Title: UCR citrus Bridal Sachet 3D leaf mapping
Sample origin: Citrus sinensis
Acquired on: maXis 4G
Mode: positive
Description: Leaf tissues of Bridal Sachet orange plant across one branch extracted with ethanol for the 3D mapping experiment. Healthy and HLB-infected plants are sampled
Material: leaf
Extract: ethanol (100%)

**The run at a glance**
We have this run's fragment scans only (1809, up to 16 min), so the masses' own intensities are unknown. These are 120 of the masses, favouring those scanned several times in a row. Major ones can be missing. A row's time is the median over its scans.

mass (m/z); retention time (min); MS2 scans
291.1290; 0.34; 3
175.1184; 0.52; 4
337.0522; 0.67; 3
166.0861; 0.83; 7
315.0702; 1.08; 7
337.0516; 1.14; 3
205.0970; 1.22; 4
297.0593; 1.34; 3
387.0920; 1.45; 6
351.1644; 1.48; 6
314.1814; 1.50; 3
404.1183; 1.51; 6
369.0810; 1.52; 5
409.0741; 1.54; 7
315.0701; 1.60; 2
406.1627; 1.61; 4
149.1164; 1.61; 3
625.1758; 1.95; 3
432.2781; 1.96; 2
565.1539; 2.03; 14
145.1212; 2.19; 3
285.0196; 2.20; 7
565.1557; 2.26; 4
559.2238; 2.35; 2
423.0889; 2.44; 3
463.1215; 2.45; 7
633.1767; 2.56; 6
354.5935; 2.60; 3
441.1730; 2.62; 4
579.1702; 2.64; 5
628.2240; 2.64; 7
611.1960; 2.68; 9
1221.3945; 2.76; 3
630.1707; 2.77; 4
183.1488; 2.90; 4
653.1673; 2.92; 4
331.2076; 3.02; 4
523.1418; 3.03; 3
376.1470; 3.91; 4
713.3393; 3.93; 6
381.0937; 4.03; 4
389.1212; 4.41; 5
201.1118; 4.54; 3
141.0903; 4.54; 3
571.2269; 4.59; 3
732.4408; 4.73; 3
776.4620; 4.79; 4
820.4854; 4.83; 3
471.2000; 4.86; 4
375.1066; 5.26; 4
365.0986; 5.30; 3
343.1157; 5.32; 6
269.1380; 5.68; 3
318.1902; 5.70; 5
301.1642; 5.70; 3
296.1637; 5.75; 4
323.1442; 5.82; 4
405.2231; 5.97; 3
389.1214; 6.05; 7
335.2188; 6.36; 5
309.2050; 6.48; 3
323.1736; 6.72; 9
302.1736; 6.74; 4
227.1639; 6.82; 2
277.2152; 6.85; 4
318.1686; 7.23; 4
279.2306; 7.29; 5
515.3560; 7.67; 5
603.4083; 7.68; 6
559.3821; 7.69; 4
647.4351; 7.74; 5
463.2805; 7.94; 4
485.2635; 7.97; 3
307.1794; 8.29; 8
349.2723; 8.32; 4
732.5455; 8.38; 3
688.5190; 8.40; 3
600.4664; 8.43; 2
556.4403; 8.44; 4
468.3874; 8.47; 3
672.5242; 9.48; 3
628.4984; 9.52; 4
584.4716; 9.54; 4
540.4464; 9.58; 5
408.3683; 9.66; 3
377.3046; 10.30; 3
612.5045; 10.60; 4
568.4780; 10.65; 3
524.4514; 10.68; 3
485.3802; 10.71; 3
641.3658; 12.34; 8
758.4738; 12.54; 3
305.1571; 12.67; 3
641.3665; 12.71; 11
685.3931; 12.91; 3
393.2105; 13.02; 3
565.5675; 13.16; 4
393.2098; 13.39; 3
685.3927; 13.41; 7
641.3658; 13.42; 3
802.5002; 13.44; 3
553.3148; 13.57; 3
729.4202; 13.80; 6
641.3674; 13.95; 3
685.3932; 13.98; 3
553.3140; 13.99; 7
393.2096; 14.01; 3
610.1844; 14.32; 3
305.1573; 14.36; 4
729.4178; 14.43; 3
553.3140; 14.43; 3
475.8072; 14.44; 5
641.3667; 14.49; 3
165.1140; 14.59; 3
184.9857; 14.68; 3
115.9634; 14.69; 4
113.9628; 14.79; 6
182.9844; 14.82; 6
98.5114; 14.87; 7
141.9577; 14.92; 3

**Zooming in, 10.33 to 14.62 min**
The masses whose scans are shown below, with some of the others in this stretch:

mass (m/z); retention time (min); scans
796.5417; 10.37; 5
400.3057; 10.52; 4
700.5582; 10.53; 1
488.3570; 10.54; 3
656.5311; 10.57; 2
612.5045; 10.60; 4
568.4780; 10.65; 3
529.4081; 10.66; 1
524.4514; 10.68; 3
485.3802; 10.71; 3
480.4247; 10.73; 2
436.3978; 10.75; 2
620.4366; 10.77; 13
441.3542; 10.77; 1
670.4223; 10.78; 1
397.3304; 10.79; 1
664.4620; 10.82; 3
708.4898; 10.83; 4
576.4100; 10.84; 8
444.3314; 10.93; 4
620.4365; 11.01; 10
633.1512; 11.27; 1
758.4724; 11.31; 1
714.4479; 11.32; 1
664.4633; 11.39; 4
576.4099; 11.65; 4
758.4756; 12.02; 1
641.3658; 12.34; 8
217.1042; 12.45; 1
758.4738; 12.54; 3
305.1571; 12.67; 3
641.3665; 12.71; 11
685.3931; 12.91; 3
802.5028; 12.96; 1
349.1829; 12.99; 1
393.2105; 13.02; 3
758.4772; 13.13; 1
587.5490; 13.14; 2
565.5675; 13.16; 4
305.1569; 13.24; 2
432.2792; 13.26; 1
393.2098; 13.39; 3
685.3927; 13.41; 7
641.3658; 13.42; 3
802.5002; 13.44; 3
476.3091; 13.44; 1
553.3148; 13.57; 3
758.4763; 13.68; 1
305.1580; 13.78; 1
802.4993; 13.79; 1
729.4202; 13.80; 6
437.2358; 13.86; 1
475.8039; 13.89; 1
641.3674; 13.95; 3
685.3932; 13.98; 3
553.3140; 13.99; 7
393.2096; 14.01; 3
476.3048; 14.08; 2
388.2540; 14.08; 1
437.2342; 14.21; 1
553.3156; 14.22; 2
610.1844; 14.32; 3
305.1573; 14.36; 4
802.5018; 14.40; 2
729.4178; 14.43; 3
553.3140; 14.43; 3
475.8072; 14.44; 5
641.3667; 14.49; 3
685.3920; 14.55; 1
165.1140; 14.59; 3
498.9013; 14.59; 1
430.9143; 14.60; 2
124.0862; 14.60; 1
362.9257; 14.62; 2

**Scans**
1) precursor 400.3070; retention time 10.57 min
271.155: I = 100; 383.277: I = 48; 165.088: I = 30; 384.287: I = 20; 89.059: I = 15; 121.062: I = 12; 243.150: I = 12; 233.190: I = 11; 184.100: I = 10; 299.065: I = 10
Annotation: Tentatively Triton X-45(n=4), CC(C)(C)CC(C)(C)c1ccc(OCCOCCOCCOCCO)cc1 (C22H38O5, [M+NH4]+). Confidence 0.52. Likely class: Benzene and substituted derivatives. A better scan would help confirm this.
Peak formulas, by exact mass: m/z 383.277 C22H39O5+ (NH3 lost) | m/z 271.155 C14H23O5+
Candidates for C22H38O5 [M+NH4]+, with the chance of each: Triton X-45(n=4), CC(C)(C)CC(C)(C)c1ccc(OCCOCCOCCOCCO)cc1 (52%) | something else (48%)

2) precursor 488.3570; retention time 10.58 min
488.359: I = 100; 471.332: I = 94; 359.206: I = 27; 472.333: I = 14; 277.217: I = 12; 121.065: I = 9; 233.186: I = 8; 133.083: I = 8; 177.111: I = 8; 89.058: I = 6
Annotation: [M+NH4]+ of C26H46O7, probably CC(C)(C)CC(C)(C)c1ccc(OCCOCCOCCOCCOCCOCCO)cc1. Confidence 0.75. Likely class: Benzene and substituted derivatives.
Peak formulas, by exact mass: m/z 488.359 C26H50NO7+ (precursor) | m/z 471.332 C26H47O7+ (NH3 lost) | m/z 359.206 C18H31O7+ (*c1ccc(OCCOCCOCCOCCOCCOCCO)cc1) | m/z 121.065 C8H9O+
Candidates for C26H46O7 [M+NH4]+, with the chance of each: CC(C)(C)CC(C)(C)c1ccc(OCCOCCOCCOCCOCCOCCO)cc1 (75%) | something else (25%)

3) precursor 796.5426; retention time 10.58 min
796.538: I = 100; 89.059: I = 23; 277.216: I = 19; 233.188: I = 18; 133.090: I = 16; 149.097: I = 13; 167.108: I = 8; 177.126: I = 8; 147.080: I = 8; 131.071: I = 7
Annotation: Ion formula probably C40H78NO14+. A better scan would help confirm this. Confidence 0.81.
Peak formulas, by exact mass: m/z 796.538 C40H78NO14+ (precursor) | m/z 277.216 C18H29O2+ | m/z 233.188 C16H25O+ | m/z 177.126 C12H17O+ | m/z 149.097 C10H13O+ | m/z 147.080 C10H11O+ | m/z 131.071 C6H11O3+ | m/z 89.059 C4H9O2+
Candidates for C40H74O14 [M+NH4]+, with the chance of each: Triton X-100.13, CC(C)(C)CC(C)(C)c1ccc(OCCOCCOCCOCCOCCOCCOCCOCCOCCOCCOCCOCCOCCO)cc1 (11%) | CCCCCCCCc1ccc(OCCOCCOCCOCCOCCOCCOCCOCCOCCOCCOCCOCCOCCO)cc1 (8%) | something else (81%)

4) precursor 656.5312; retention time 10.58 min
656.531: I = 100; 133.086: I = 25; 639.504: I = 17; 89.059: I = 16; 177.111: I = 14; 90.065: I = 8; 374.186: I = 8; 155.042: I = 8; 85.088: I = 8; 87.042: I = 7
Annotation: Ion formula probably C34H74NO10+.

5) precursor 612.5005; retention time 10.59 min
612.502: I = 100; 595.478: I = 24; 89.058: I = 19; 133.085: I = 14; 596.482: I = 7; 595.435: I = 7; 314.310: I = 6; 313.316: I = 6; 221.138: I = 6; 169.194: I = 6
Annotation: Ion C32H70NO9+, likely [M+NH4]+ of C32H66O9; structure open. A better scan would help confirm this. Confidence 0.91.
Peak formulas, by exact mass: m/z 612.502 C32H70NO9+ (precursor) | m/z 595.478 C32H67O9+ (NH3 lost) | m/z 169.194 C12H25+
Candidates for C32H66O9 [M+NH4]+, with the chance of each: CCCCCCCCCCCCCCCCOCCOCCOCCOCCOCCOCCOCCOCCO (47%) | something else (53%)

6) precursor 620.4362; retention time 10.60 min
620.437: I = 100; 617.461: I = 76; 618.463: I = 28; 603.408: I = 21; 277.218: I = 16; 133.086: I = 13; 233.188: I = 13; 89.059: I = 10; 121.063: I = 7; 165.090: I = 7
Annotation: Ion formula probably C32H62NO10+.

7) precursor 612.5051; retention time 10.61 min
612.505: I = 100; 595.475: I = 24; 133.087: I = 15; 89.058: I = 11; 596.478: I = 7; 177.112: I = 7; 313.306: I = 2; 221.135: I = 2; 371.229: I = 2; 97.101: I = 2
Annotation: [M+NH4]+ of C32H66O9; a weak lead is CCCCCCCCCCCCCCCCOCCOCCOCCOCCOCCOCCOCCOCCO or something close to it. Confidence 0.51. Likely class: Organooxygen compounds.
Peak formulas, by exact mass: m/z 612.505 C32H70NO9+ (precursor) | m/z 595.475 C32H67O9+ (NH3 lost) | m/z 371.229 C16H35O9+ | m/z 313.306 C20H41O2+ | m/z 97.101 C7H13+

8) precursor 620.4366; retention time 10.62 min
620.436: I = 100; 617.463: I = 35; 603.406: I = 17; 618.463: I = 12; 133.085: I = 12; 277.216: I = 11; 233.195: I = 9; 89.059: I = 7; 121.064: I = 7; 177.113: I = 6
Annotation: Ion formula probably C32H62NO10+. Confidence 0.64.
Peak formulas, by exact mass: m/z 620.436 C32H62NO10+ (precursor) | m/z 603.406 C32H59O10+ (NH3 lost) | m/z 277.216 C18H29O2+ | m/z 177.113 C8H17O4+ | m/z 133.085 C6H13O3+ | m/z 121.064 C8H9O+ | m/z 89.059 C4H9O2+
Candidates for C32H58O10 [M+NH4]+, with the chance of each: Igepal CA, CC(C)(C)CC(C)(C)c1ccc(OCCOCCOCCOCCOCCOCCOCCOCCOCCO)cc1 (21%) | CCCCCCCCc1ccc(OCCOCCOCCOCCOCCOCCOCCOCCOCCO)cc1 (16%) | something else (63%)

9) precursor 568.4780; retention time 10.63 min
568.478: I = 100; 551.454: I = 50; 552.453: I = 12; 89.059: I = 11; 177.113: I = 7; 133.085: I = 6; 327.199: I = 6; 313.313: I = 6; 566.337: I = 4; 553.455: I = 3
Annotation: [M+NH4]+ of C30H62O8; a weak lead is CCCCCCCCCCCCCCCCOCCOCCOCCOCCOCCOCCOCCO or something close to it. Confidence 0.64. Likely class: Organooxygen compounds.
Peak formulas, by exact mass: m/z 568.478 C30H66NO8+ (precursor) | m/z 551.454 C30H63O8+ (NH3 lost) | m/z 327.199 C14H31O8+

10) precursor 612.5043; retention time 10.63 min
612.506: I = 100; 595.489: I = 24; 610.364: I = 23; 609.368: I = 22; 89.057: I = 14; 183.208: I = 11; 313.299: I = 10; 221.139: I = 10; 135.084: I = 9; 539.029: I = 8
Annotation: Ion formula C32H70NO9+; adduct and structure open. A better scan would help confirm this.

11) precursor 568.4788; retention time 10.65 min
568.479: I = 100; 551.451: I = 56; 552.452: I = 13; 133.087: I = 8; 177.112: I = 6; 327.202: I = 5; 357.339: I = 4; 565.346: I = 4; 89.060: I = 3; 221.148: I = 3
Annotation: [M+NH4]+ of C30H62O8; a weak lead is CCCCCCCCCCCCCCCCOCCOCCOCCOCCOCCOCCOCCO or something close to it. Confidence 0.63. Likely class: Organooxygen compounds.
Peak formulas, by exact mass: m/z 568.479 C30H66NO8+ (precursor) | m/z 551.451 C30H63O8+ (NH3 lost) | m/z 327.202 C14H31O8+

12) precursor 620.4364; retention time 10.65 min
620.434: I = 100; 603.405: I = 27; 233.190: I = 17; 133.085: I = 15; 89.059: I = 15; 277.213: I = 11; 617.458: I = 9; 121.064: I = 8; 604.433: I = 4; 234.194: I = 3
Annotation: Tentatively Igepal CA, CC(C)(C)CC(C)(C)c1ccc(OCCOCCOCCOCCOCCOCCOCCOCCOCCO)cc1 (C32H58O10, [M+NH4]+). Confidence 0.54.
Peak formulas, by exact mass: m/z 620.434 C32H62NO10+ (precursor) | m/z 603.405 C32H59O10+ (NH3 lost) | m/z 277.213 C18H29O2+ | m/z 233.190 C16H25O+ | m/z 133.085 C6H13O3+ | m/z 121.064 C8H9O+ | m/z 89.059 C4H9O2+
Candidates for C32H58O10 [M+NH4]+, with the chance of each: Igepal CA, CC(C)(C)CC(C)(C)c1ccc(OCCOCCOCCOCCOCCOCCOCCOCCOCCO)cc1 (54%) | CCCCCCCCc1ccc(OCCOCCOCCOCCOCCOCCOCCOCCOCCO)cc1 (13%) | something else (33%)

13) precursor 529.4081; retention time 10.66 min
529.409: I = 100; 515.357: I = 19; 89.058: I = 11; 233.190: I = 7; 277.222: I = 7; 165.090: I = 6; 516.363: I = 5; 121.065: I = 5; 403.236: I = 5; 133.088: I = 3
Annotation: Ion formula C28H58NaO7+; adduct and structure open. This ion alone may not settle the call.

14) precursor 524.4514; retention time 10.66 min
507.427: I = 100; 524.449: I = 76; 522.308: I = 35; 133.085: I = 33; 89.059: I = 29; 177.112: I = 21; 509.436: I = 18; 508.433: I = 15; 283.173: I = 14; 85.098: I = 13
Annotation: Ion formula probably C28H62NO7+. Confidence 0.65.
Peak formulas, by exact mass: m/z 524.449 C28H62NO7+ (precursor) | m/z 507.427 C28H59O7+ (NH3 lost) | m/z 283.173 C12H27O7+
Candidates for C28H58O7 [M+NH4]+, with the chance of each: CCCCCCCCCCCCCCCCOCCOCCOCCOCCOCCOCCO (44%) | something else (56%)

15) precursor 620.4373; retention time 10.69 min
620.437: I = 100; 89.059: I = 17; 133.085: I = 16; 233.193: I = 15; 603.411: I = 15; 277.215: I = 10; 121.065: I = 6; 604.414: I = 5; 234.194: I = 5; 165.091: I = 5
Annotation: Tentatively Igepal CA, CC(C)(C)CC(C)(C)c1ccc(OCCOCCOCCOCCOCCOCCOCCOCCOCCO)cc1 (C32H58O10, [M+NH4]+). Confidence 0.57.
Peak formulas, by exact mass: m/z 620.437 C32H62NO10+ (precursor) | m/z 603.411 C32H59O10+ (NH3 lost) | m/z 277.215 C18H29O2+ | m/z 165.091 C10H13O2+ | m/z 133.085 C6H13O3+ | m/z 121.065 C8H9O+ | m/z 89.059 C4H9O2+
Candidates for C32H58O10 [M+NH4]+, with the chance of each: Igepal CA, CC(C)(C)CC(C)(C)c1ccc(OCCOCCOCCOCCOCCOCCOCCOCCOCCO)cc1 (57%) | CCCCCCCCc1ccc(OCCOCCOCCOCCOCCOCCOCCOCCOCCO)cc1 (13%) | something else (30%)

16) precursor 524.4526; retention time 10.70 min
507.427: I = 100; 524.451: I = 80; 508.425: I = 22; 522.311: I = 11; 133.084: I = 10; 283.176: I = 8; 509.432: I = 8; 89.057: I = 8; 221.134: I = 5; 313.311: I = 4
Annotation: Ion C28H62NO7+, likely [M+NH4]+ of C28H58O7; structure open. A better scan would help confirm this. Confidence 0.93.
Peak formulas, by exact mass: m/z 524.451 C28H62NO7+ (precursor) | m/z 507.427 C28H59O7+ (NH3 lost) | m/z 283.176 C12H27O7+
Candidates for C28H58O7 [M+NH4]+, with the chance of each: CCCCCCCCCCCCCCCCOCCOCCOCCOCCOCCOCCO (47%) | something else (53%)

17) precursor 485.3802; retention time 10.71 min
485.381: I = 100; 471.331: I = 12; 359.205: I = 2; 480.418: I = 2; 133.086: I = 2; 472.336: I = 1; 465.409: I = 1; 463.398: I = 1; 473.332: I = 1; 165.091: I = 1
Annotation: Ion formula C26H54NaO6+; adduct and structure open. This ion alone may not settle the call.

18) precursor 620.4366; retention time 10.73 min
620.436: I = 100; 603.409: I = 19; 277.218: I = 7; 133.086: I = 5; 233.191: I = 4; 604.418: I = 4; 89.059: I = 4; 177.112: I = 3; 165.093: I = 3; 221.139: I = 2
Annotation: Tentatively Igepal CA, CC(C)(C)CC(C)(C)c1ccc(OCCOCCOCCOCCOCCOCCOCCOCCOCCO)cc1 (C32H58O10, [M+NH4]+). Confidence 0.58.
Peak formulas, by exact mass: m/z 620.436 C32H62NO10+ (precursor) | m/z 603.409 C32H59O10+ (NH3 lost) | m/z 233.191 C16H25O+ | m/z 221.139 C10H21O5+ | m/z 177.112 C8H17O4+ | m/z 133.086 C6H13O3+ | m/z 89.059 C4H9O2+
Candidates for C32H58O10 [M+NH4]+, with the chance of each: Igepal CA, CC(C)(C)CC(C)(C)c1ccc(OCCOCCOCCOCCOCCOCCOCCOCCOCCO)cc1 (58%) | CCCCCCCCc1ccc(OCCOCCOCCOCCOCCOCCOCCOCCOCCO)cc1 (13%) | something else (29%)

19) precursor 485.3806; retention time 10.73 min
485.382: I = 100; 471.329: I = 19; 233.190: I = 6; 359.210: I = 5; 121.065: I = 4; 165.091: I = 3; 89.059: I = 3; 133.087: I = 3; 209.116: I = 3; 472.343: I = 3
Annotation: Ion formula C26H54NaO6+; adduct and structure open. This ion alone may not settle the call.

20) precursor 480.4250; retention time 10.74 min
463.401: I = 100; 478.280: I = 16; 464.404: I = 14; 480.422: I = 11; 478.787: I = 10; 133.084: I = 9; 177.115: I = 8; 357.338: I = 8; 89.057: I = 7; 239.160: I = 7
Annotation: Ion C26H58NO6+, likely [M+NH4]+ of C26H54O6; structure open. A better scan would help confirm this. Confidence 0.92.
Peak formulas, by exact mass: m/z 480.422 C26H58NO6+ (precursor) | m/z 463.401 C26H55O6+ (NH3 lost)
Candidates for C26H54O6 [M+NH4]+, with the chance of each: 2-[2-[2-[2-(2-hexadecoxyethoxy)ethoxy]ethoxy]ethoxy]ethanol, CCCCCCCCCCCCCCCCOCCOCCOCCOCCOCCO (36%) | something else (64%)

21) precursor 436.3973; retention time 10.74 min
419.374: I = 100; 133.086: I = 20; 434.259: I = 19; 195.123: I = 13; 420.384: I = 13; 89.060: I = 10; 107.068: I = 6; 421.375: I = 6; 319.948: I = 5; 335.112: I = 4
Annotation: Ion C24H54NO5+, likely [M+NH4]+ of C24H50O5; structure open. A better scan would help confirm this. Confidence 0.92.
Peak formulas, by exact mass: m/z 419.374 C24H51O5+ (NH3 lost) | m/z 195.123 C8H19O5+
Candidates for C24H50O5 [M+NH4]+, with the chance of each: 2-[2-[2-(2-hexadecoxyethoxy)ethoxy]ethoxy]ethanol, CCCCCCCCCCCCCCCCOCCOCCOCCOCCO (45%) | something else (55%)

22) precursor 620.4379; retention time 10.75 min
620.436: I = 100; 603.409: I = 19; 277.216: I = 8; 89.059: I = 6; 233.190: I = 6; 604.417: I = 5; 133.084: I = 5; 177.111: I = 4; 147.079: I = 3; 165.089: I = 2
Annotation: Tentatively Igepal CA, CC(C)(C)CC(C)(C)c1ccc(OCCOCCOCCOCCOCCOCCOCCOCCOCCO)cc1 (C32H58O10, [M+NH4]+). Confidence 0.58. Likely class: Benzene and substituted derivatives.
Peak formulas, by exact mass: m/z 620.436 C32H62NO10+ (precursor) | m/z 603.409 C32H59O10+ (NH3 lost) | m/z 277.216 C18H29O2+ | m/z 233.190 C16H25O+ | m/z 177.111 C8H17O4+ | m/z 165.089 C10H13O2+ | m/z 147.079 C10H11O+ | m/z 133.084 C6H13O3+ | m/z 89.059 C4H9O2+
Candidates for C32H58O10 [M+NH4]+, with the chance of each: Igepal CA, CC(C)(C)CC(C)(C)c1ccc(OCCOCCOCCOCCOCCOCCOCCOCCOCCO)cc1 (58%) | CCCCCCCCc1ccc(OCCOCCOCCOCCOCCOCCOCCOCCOCCO)cc1 (13%) | something else (29%)

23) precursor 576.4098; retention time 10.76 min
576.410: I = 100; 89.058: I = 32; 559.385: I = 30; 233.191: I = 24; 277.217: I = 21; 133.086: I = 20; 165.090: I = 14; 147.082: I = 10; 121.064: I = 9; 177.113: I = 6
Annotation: Ion formula C30H58NO9+; adduct and structure open. Confidence 1.00. Likely class: Benzene and substituted derivatives.
Peak formulas, by exact mass: m/z 576.410 C30H58NO9+ (precursor) | m/z 559.385 C30H55O9+ (NH3 lost) | m/z 277.217 C18H29O2+ | m/z 233.191 C16H25O+ | m/z 177.113 C8H17O4+ | m/z 165.090 C10H13O2+ | m/z 133.086 C6H13O3+ | m/z 121.064 C8H9O+

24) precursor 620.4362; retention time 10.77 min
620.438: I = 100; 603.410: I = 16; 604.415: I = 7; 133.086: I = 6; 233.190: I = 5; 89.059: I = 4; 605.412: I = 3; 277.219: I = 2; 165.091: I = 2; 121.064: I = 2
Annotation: Tentatively Igepal CA, CC(C)(C)CC(C)(C)c1ccc(OCCOCCOCCOCCOCCOCCOCCOCCOCCO)cc1 (C32H58O10, [M+NH4]+). Confidence 0.58.
Peak formulas, by exact mass: m/z 620.438 C32H62NO10+ (precursor) | m/z 603.410 C32H59O10+ (NH3 lost) | m/z 233.190 C16H25O+ | m/z 165.091 C10H13O2+ | m/z 133.086 C6H13O3+ | m/z 121.064 C8H9O+ | m/z 89.059 C4H9O2+
Candidates for C32H58O10 [M+NH4]+, with the chance of each: Igepal CA, CC(C)(C)CC(C)(C)c1ccc(OCCOCCOCCOCCOCCOCCOCCOCCOCCO)cc1 (58%) | CCCCCCCCc1ccc(OCCOCCOCCOCCOCCOCCOCCOCCOCCO)cc1 (13%) | something else (29%)

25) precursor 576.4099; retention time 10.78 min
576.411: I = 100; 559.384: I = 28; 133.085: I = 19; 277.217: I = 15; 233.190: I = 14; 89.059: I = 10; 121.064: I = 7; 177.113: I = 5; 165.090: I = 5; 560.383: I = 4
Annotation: Tentatively Anapoe-X-114, CC(C)(C)CC(C)(C)c1ccc(OCCOCCOCCOCCOCCOCCOCCOCCO)cc1 (C30H54O9, [M+NH4]+). Confidence 0.56. Likely class: Benzene and substituted derivatives.
Peak formulas, by exact mass: m/z 576.411 C30H58NO9+ (precursor) | m/z 559.384 C30H55O9+ (NH3 lost) | m/z 277.217 C18H29O2+ | m/z 233.190 C16H25O+ | m/z 177.113 C8H17O4+ | m/z 165.090 C10H13O2+ | m/z 133.085 C6H13O3+ | m/z 121.064 C8H9O+ | m/z 89.059 C4H9O2+
Candidates for C30H54O9 [M+NH4]+, with the chance of each: Anapoe-X-114, CC(C)(C)CC(C)(C)c1ccc(OCCOCCOCCOCCOCCOCCOCCOCCO)cc1 (56%) | CCCCCCCCc1ccc(OCCOCCOCCOCCOCCOCCOCCOCCO)cc1 (4%) | something else (40%)

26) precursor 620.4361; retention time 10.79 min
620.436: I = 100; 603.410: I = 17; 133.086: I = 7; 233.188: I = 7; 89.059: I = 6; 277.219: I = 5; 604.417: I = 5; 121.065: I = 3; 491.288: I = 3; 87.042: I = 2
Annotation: Tentatively Igepal CA, CC(C)(C)CC(C)(C)c1ccc(OCCOCCOCCOCCOCCOCCOCCOCCOCCO)cc1 (C32H58O10, [M+NH4]+). Confidence 0.57. Likely class: Benzene and substituted derivatives.
Peak formulas, by exact mass: m/z 620.436 C32H62NO10+ (precursor) | m/z 603.410 C32H59O10+ (NH3 lost) | m/z 491.288 C24H43O10+ | m/z 233.188 C16H25O+ | m/z 133.086 C6H13O3+ | m/z 121.065 C8H9O+ | m/z 89.059 C4H9O2+
Candidates for C32H58O10 [M+NH4]+, with the chance of each: Igepal CA, CC(C)(C)CC(C)(C)c1ccc(OCCOCCOCCOCCOCCOCCOCCOCCOCCO)cc1 (57%) | CCCCCCCCc1ccc(OCCOCCOCCOCCOCCOCCOCCOCCOCCO)cc1 (13%) | something else (30%)

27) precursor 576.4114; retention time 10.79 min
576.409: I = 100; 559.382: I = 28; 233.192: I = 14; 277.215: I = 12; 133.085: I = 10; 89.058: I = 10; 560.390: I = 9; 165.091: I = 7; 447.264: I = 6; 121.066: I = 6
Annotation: [M+NH4]+ of C30H54O9, probably Anapoe-X-114, CC(C)(C)CC(C)(C)c1ccc(OCCOCCOCCOCCOCCOCCOCCOCCO)cc1. Confidence 0.73.
Peak formulas, by exact mass: m/z 576.409 C30H58NO9+ (precursor) | m/z 559.382 C30H55O9+ (NH3 lost) | m/z 277.215 C18H29O2+ (*CCOCCOc1ccc(C(C)(C)CC(C)(C)C)cc1) | m/z 165.091 C10H13O2+ | m/z 133.085 C6H13O3+ (*CCOCCOCCO) | m/z 121.066 C8H9O+ | m/z 89.058 C4H9O2+ (*CCOCCO)
Candidates for C30H54O9 [M+NH4]+, with the chance of each: Anapoe-X-114, CC(C)(C)CC(C)(C)c1ccc(OCCOCCOCCOCCOCCOCCOCCOCCO)cc1 (73%) | CCCCCCCCc1ccc(OCCOCCOCCOCCOCCOCCOCCOCCO)cc1 (4%) | something else (23%)

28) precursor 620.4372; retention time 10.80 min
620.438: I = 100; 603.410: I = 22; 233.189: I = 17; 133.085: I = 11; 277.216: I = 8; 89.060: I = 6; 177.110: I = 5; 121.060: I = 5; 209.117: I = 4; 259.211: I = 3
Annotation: Tentatively Igepal CA, CC(C)(C)CC(C)(C)c1ccc(OCCOCCOCCOCCOCCOCCOCCOCCOCCO)cc1 (C32H58O10, [M+NH4]+). Confidence 0.55.
Peak formulas, by exact mass: m/z 620.438 C32H62NO10+ (precursor) | m/z 603.410 C32H59O10+ (NH3 lost) | m/z 277.216 C18H29O2+ | m/z 233.189 C16H25O+ | m/z 209.117 C12H17O3+ | m/z 177.110 C8H17O4+ | m/z 133.085 C6H13O3+ | m/z 89.060 C4H9O2+
Candidates for C32H58O10 [M+NH4]+, with the chance of each: Igepal CA, CC(C)(C)CC(C)(C)c1ccc(OCCOCCOCCOCCOCCOCCOCCOCCOCCO)cc1 (55%) | CCCCCCCCc1ccc(OCCOCCOCCOCCOCCOCCOCCOCCOCCO)cc1 (13%) | something else (32%)

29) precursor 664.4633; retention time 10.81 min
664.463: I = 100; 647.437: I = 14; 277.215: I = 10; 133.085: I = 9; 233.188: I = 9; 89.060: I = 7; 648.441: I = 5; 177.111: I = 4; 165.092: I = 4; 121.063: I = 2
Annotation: Tentatively Oxtoxynol-10, CC(C)(C)CC(C)(C)c1ccc(OCCOCCOCCOCCOCCOCCOCCOCCOCCOCCO)cc1 (C34H62O11, [M+NH4]+). Confidence 0.57.
Peak formulas, by exact mass: m/z 664.463 C34H66NO11+ (precursor) | m/z 647.437 C34H63O11+ (NH3 lost) | m/z 277.215 C18H29O2+ | m/z 233.188 C16H25O+ | m/z 177.111 C8H17O4+ | m/z 133.085 C6H13O3+ | m/z 89.060 C4H9O2+
Candidates for C34H62O11 [M+NH4]+, with the chance of each: Oxtoxynol-10, CC(C)(C)CC(C)(C)c1ccc(OCCOCCOCCOCCOCCOCCOCCOCCOCCOCCO)cc1 (57%) | CCCCCCCCc1ccc(OCCOCCOCCOCCOCCOCCOCCOCCOCCOCCO)cc1 (10%) | CCCCCC(C)(C)c1ccc(OCCOCCOCCOCCOCCOCCOCCOCCOCCOCCO)cc1 (4%) | something else (29%)

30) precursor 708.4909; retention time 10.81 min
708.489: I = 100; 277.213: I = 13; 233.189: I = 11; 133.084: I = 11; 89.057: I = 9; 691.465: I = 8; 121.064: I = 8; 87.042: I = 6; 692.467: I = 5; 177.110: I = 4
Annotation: Ion formula probably C36H70NO12+. Confidence 0.54.
Peak formulas, by exact mass: m/z 708.489 C36H70NO12+ (precursor) | m/z 691.465 C36H67O12+ (NH3 lost) | m/z 277.213 C18H29O2+ | m/z 233.189 C16H25O+ | m/z 177.110 C8H17O4+ | m/z 133.084 C6H13O3+ | m/z 121.064 C8H9O+

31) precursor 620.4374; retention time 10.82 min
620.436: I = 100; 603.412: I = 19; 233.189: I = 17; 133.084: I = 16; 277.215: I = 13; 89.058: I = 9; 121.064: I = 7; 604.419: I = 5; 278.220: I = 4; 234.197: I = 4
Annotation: Tentatively Igepal CA, CC(C)(C)CC(C)(C)c1ccc(OCCOCCOCCOCCOCCOCCOCCOCCOCCO)cc1 (C32H58O10, [M+NH4]+). Confidence 0.55.
Peak formulas, by exact mass: m/z 620.436 C32H62NO10+ (precursor) | m/z 603.412 C32H59O10+ (NH3 lost) | m/z 277.215 C18H29O2+ | m/z 233.189 C16H25O+ | m/z 133.084 C6H13O3+ | m/z 121.064 C8H9O+ | m/z 89.058 C4H9O2+
Candidates for C32H58O10 [M+NH4]+, with the chance of each: Igepal CA, CC(C)(C)CC(C)(C)c1ccc(OCCOCCOCCOCCOCCOCCOCCOCCOCCO)cc1 (55%) | CCCCCCCCc1ccc(OCCOCCOCCOCCOCCOCCOCCOCCOCCO)cc1 (13%) | something else (32%)

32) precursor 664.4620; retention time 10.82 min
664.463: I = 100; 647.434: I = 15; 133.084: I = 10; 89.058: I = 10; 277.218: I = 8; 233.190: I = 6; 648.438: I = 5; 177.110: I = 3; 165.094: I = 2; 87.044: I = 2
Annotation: Ion C34H66NO11+, likely [M+NH4]+ of C34H62O11; structure open. Confidence 0.95.
Peak formulas, by exact mass: m/z 664.463 C34H66NO11+ (precursor) | m/z 647.434 C34H63O11+ (NH3 lost) | m/z 277.218 C18H29O2+ | m/z 233.190 C16H25O+ | m/z 177.110 C8H17O4+ | m/z 133.084 C6H13O3+ | m/z 89.058 C4H9O2+ | m/z 87.044 C4H7O2+
Candidates for C34H62O11 [M+NH4]+, with the chance of each: Oxtoxynol-10, CC(C)(C)CC(C)(C)c1ccc(OCCOCCOCCOCCOCCOCCOCCOCCOCCOCCO)cc1 (58%) | CCCCCCCCc1ccc(OCCOCCOCCOCCOCCOCCOCCOCCOCCOCCO)cc1 (6%) | CCCCCC(C)(C)c1ccc(OCCOCCOCCOCCOCCOCCOCCOCCOCCOCCO)cc1 (4%) | CC(C)(C)c1ccc(OCCOCCOCCOCCOCCOCCOCCOCCOCCOCCO)c(C(C)(C)C)c1 (3%) | something else (29%)

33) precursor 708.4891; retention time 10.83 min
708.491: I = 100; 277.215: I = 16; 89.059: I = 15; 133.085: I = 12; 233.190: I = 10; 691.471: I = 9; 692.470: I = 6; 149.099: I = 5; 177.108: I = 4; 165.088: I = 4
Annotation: Ion formula C36H70NO12+; adduct and structure open. Confidence 0.99.
Peak formulas, by exact mass: m/z 708.491 C36H70NO12+ (precursor) | m/z 277.215 C18H29O2+ | m/z 233.190 C16H25O+ | m/z 133.085 C6H13O3+ | m/z 89.059 C4H9O2+

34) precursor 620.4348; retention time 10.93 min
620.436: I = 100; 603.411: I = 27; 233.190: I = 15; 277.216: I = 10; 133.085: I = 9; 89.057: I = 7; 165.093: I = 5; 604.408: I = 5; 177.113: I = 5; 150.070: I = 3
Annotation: Ion formula C32H62NO10+; adduct and structure open. Confidence 0.99.
Peak formulas, by exact mass: m/z 620.436 C32H62NO10+ (precursor) | m/z 604.408 C31H58NO10+ (CH4 lost) | m/z 603.411 C32H59O10+ (NH3 lost) | m/z 277.216 C18H29O2+ | m/z 233.190 C16H25O+ | m/z 177.113 C8H17O4+ | m/z 133.085 C6H13O3+

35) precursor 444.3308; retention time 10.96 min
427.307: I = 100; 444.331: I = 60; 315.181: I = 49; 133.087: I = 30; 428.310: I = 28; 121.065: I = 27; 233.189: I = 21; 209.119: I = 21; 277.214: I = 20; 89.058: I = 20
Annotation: Ion formula C24H46NO6+; adduct and structure open. Confidence 1.00.
Peak formulas, by exact mass: m/z 444.331 C24H46NO6+ (precursor) | m/z 427.307 C24H43O6+ (NH3 lost) | m/z 315.181 C16H27O6+ | m/z 233.189 C16H25O+ | m/z 121.065 C8H9O+

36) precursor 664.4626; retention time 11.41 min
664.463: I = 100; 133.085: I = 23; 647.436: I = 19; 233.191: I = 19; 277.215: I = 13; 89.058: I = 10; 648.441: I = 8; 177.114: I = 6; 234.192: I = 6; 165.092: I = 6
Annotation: Ion formula C34H66NO11+; adduct and structure open. Confidence 0.99.
Peak formulas, by exact mass: m/z 664.463 C34H66NO11+ (precursor) | m/z 647.436 C34H63O11+ (NH3 lost) | m/z 277.215 C18H29O2+ | m/z 233.191 C16H25O+ | m/z 165.092 C10H13O2+ | m/z 133.085 C6H13O3+ | m/z 89.058 C4H9O2+

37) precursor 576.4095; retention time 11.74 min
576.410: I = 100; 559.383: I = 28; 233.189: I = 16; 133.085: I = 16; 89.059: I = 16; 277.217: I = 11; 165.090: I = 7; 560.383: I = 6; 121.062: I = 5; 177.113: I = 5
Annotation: Ion formula C30H58NO9+; adduct and structure open. Confidence 1.00.
Peak formulas, by exact mass: m/z 576.410 C30H58NO9+ (precursor) | m/z 560.383 C29H54NO9+ (CH4 lost) | m/z 559.383 C30H55O9+ (NH3 lost) | m/z 277.217 C18H29O2+ | m/z 233.189 C16H25O+ | m/z 177.113 C8H17O4+ | m/z 165.090 C10H13O2+ | m/z 133.085 C6H13O3+ | m/z 89.059 C4H9O2+

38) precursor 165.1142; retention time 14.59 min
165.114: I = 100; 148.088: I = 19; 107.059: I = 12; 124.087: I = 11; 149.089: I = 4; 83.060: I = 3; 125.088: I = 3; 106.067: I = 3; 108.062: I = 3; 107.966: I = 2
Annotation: Ion formula C8H13N4+; adduct and structure open. Confidence 1.00.
Peak formulas, by exact mass: m/z 165.114 C8H13N4+ (precursor) | m/z 148.088 C8H10N3+ (NH3 lost) | m/z 124.087 C6H10N3+ (C2H3N lost) | m/z 107.059 C6H7N2+ (C2H6N2 lost) | m/z 83.060 C4H7N2+ (C4H6N2 lost)

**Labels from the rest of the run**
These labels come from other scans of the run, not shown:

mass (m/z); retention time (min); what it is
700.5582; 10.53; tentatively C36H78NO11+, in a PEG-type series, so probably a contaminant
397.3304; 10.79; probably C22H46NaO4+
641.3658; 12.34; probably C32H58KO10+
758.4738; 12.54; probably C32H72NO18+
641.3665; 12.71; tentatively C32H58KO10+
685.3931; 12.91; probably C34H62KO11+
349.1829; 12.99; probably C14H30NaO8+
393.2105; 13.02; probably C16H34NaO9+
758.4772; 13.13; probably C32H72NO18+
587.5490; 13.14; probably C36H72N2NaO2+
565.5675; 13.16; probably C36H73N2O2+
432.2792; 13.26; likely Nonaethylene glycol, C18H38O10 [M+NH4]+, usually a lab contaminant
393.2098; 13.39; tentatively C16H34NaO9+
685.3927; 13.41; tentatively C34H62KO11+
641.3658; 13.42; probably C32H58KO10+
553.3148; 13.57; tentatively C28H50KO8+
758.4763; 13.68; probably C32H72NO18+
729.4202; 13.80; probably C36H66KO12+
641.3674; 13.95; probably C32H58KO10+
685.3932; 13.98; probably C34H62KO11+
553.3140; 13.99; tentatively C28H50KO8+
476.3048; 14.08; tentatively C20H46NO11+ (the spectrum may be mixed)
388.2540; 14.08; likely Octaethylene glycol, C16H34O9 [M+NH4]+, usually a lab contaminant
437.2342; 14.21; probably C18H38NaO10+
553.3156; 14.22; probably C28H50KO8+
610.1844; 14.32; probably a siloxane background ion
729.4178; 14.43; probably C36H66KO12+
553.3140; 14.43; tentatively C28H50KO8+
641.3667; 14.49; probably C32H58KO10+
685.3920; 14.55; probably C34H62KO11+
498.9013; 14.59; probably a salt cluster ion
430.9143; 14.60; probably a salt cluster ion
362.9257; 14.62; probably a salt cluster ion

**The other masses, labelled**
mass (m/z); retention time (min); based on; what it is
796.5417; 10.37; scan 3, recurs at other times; tentatively C40H78NO14+ (perhaps background, or a peak's tail)
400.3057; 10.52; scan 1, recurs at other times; tentatively Triton X-45(n=4), C22H38O5 [M+NH4]+, usually a lab contaminant (perhaps background, or a peak's tail)
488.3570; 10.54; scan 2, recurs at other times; likely CC(C)(C)CC(C)(C)c1ccc(OCCOCCOCCOCCOCCOCCO)cc1, C26H46O7 [M+NH4]+, usually a lab contaminant (perhaps background, or a peak's tail)
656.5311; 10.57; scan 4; tentatively C34H74NO10+, in a PEG-type series, so probably a contaminant
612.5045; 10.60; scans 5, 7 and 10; tentatively CCCCCCCCCCCCCCCCOCCOCCOCCOCCOCCOCCOCCOCCO or an isomer, C32H66O9 [M+NH4]+, usually a lab contaminant
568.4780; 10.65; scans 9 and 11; tentatively CCCCCCCCCCCCCCCCOCCOCCOCCOCCOCCOCCOCCO or an isomer, C30H62O8 [M+NH4]+, usually a lab contaminant
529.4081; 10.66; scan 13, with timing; probably [M+Na]+ of the molecule that gives 524.4514 (C28H58O7), in a PEG-type series, so probably a contaminant
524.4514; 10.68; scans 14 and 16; probably C28H58O7 [M+NH4]+, in a PEG-type series, so probably a contaminant
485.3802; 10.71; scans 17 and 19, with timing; probably [M+Na]+ of the molecule that gives 480.4247 (C26H54O6), in a PEG-type series, so probably a contaminant
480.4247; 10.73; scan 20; probably C26H54O6 [M+NH4]+, in a PEG-type series, so probably a contaminant
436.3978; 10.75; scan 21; probably C24H50O5 [M+NH4]+, in a PEG-type series, so probably a contaminant
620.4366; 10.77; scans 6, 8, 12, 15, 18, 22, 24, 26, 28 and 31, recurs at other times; tentatively Igepal CA, C32H58O10 [M+NH4]+, usually a lab contaminant (perhaps background, or a peak's tail)
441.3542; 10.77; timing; probably [M+Na]+ of the molecule that gives 436.3978 (C24H50O5), in a PEG-type series, so probably a contaminant
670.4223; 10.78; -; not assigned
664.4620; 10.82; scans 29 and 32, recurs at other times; tentatively Oxtoxynol-10, C34H62O11 [M+NH4]+, usually a lab contaminant (perhaps background, or a peak's tail)
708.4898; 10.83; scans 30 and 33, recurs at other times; tentatively C36H70NO12+ (perhaps background, or a peak's tail)
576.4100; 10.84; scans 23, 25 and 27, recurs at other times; likely Anapoe-X-114, C30H54O9 [M+NH4]+, usually a lab contaminant (perhaps background, or a peak's tail)
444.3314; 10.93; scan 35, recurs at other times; C24H46NO6+ (perhaps background, or a peak's tail)
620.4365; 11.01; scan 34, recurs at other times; C32H62NO10+ (perhaps background, or a peak's tail)
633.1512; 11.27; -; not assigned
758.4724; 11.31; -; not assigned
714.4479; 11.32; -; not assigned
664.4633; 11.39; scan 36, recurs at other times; C34H66NO11+ (perhaps background, or a peak's tail)
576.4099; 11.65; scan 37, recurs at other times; C30H58NO9+ (perhaps background, or a peak's tail)
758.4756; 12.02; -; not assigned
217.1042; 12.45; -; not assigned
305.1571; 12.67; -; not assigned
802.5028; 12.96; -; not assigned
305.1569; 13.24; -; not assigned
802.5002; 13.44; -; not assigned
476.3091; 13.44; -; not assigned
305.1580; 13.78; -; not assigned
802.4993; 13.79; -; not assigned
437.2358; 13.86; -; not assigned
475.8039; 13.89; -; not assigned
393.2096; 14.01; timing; probably [M+Na]+ of the molecule that gives 388.2540 (likely Octaethylene glycol), usually a lab contaminant
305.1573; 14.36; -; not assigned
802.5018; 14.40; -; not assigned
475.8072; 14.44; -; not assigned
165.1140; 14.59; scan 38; C8H13N4+
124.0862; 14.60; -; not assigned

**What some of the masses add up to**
- At 10.68 min, 2 masses probably come from one molecule, C28H58O7, in a PEG-type series, so probably a contaminant: 524.4514 [M+NH4]+ and 529.4081 [M+Na]+.
- At 10.73 min, 2 masses probably come from one molecule, C26H54O6, in a PEG-type series, so probably a contaminant: 480.4247 [M+NH4]+ and 485.3802 [M+Na]+.
- At 10.75 min, 2 masses probably come from one molecule, C24H50O5, in a PEG-type series, so probably a contaminant: 436.3978 [M+NH4]+ and 441.3542 [M+Na]+.
- At 14.08 min, 2 masses probably come from one molecule, likely Octaethylene glycol (C16H34O9), usually a lab contaminant: 388.2540 [M+NH4]+ and 393.2096 [M+Na]+.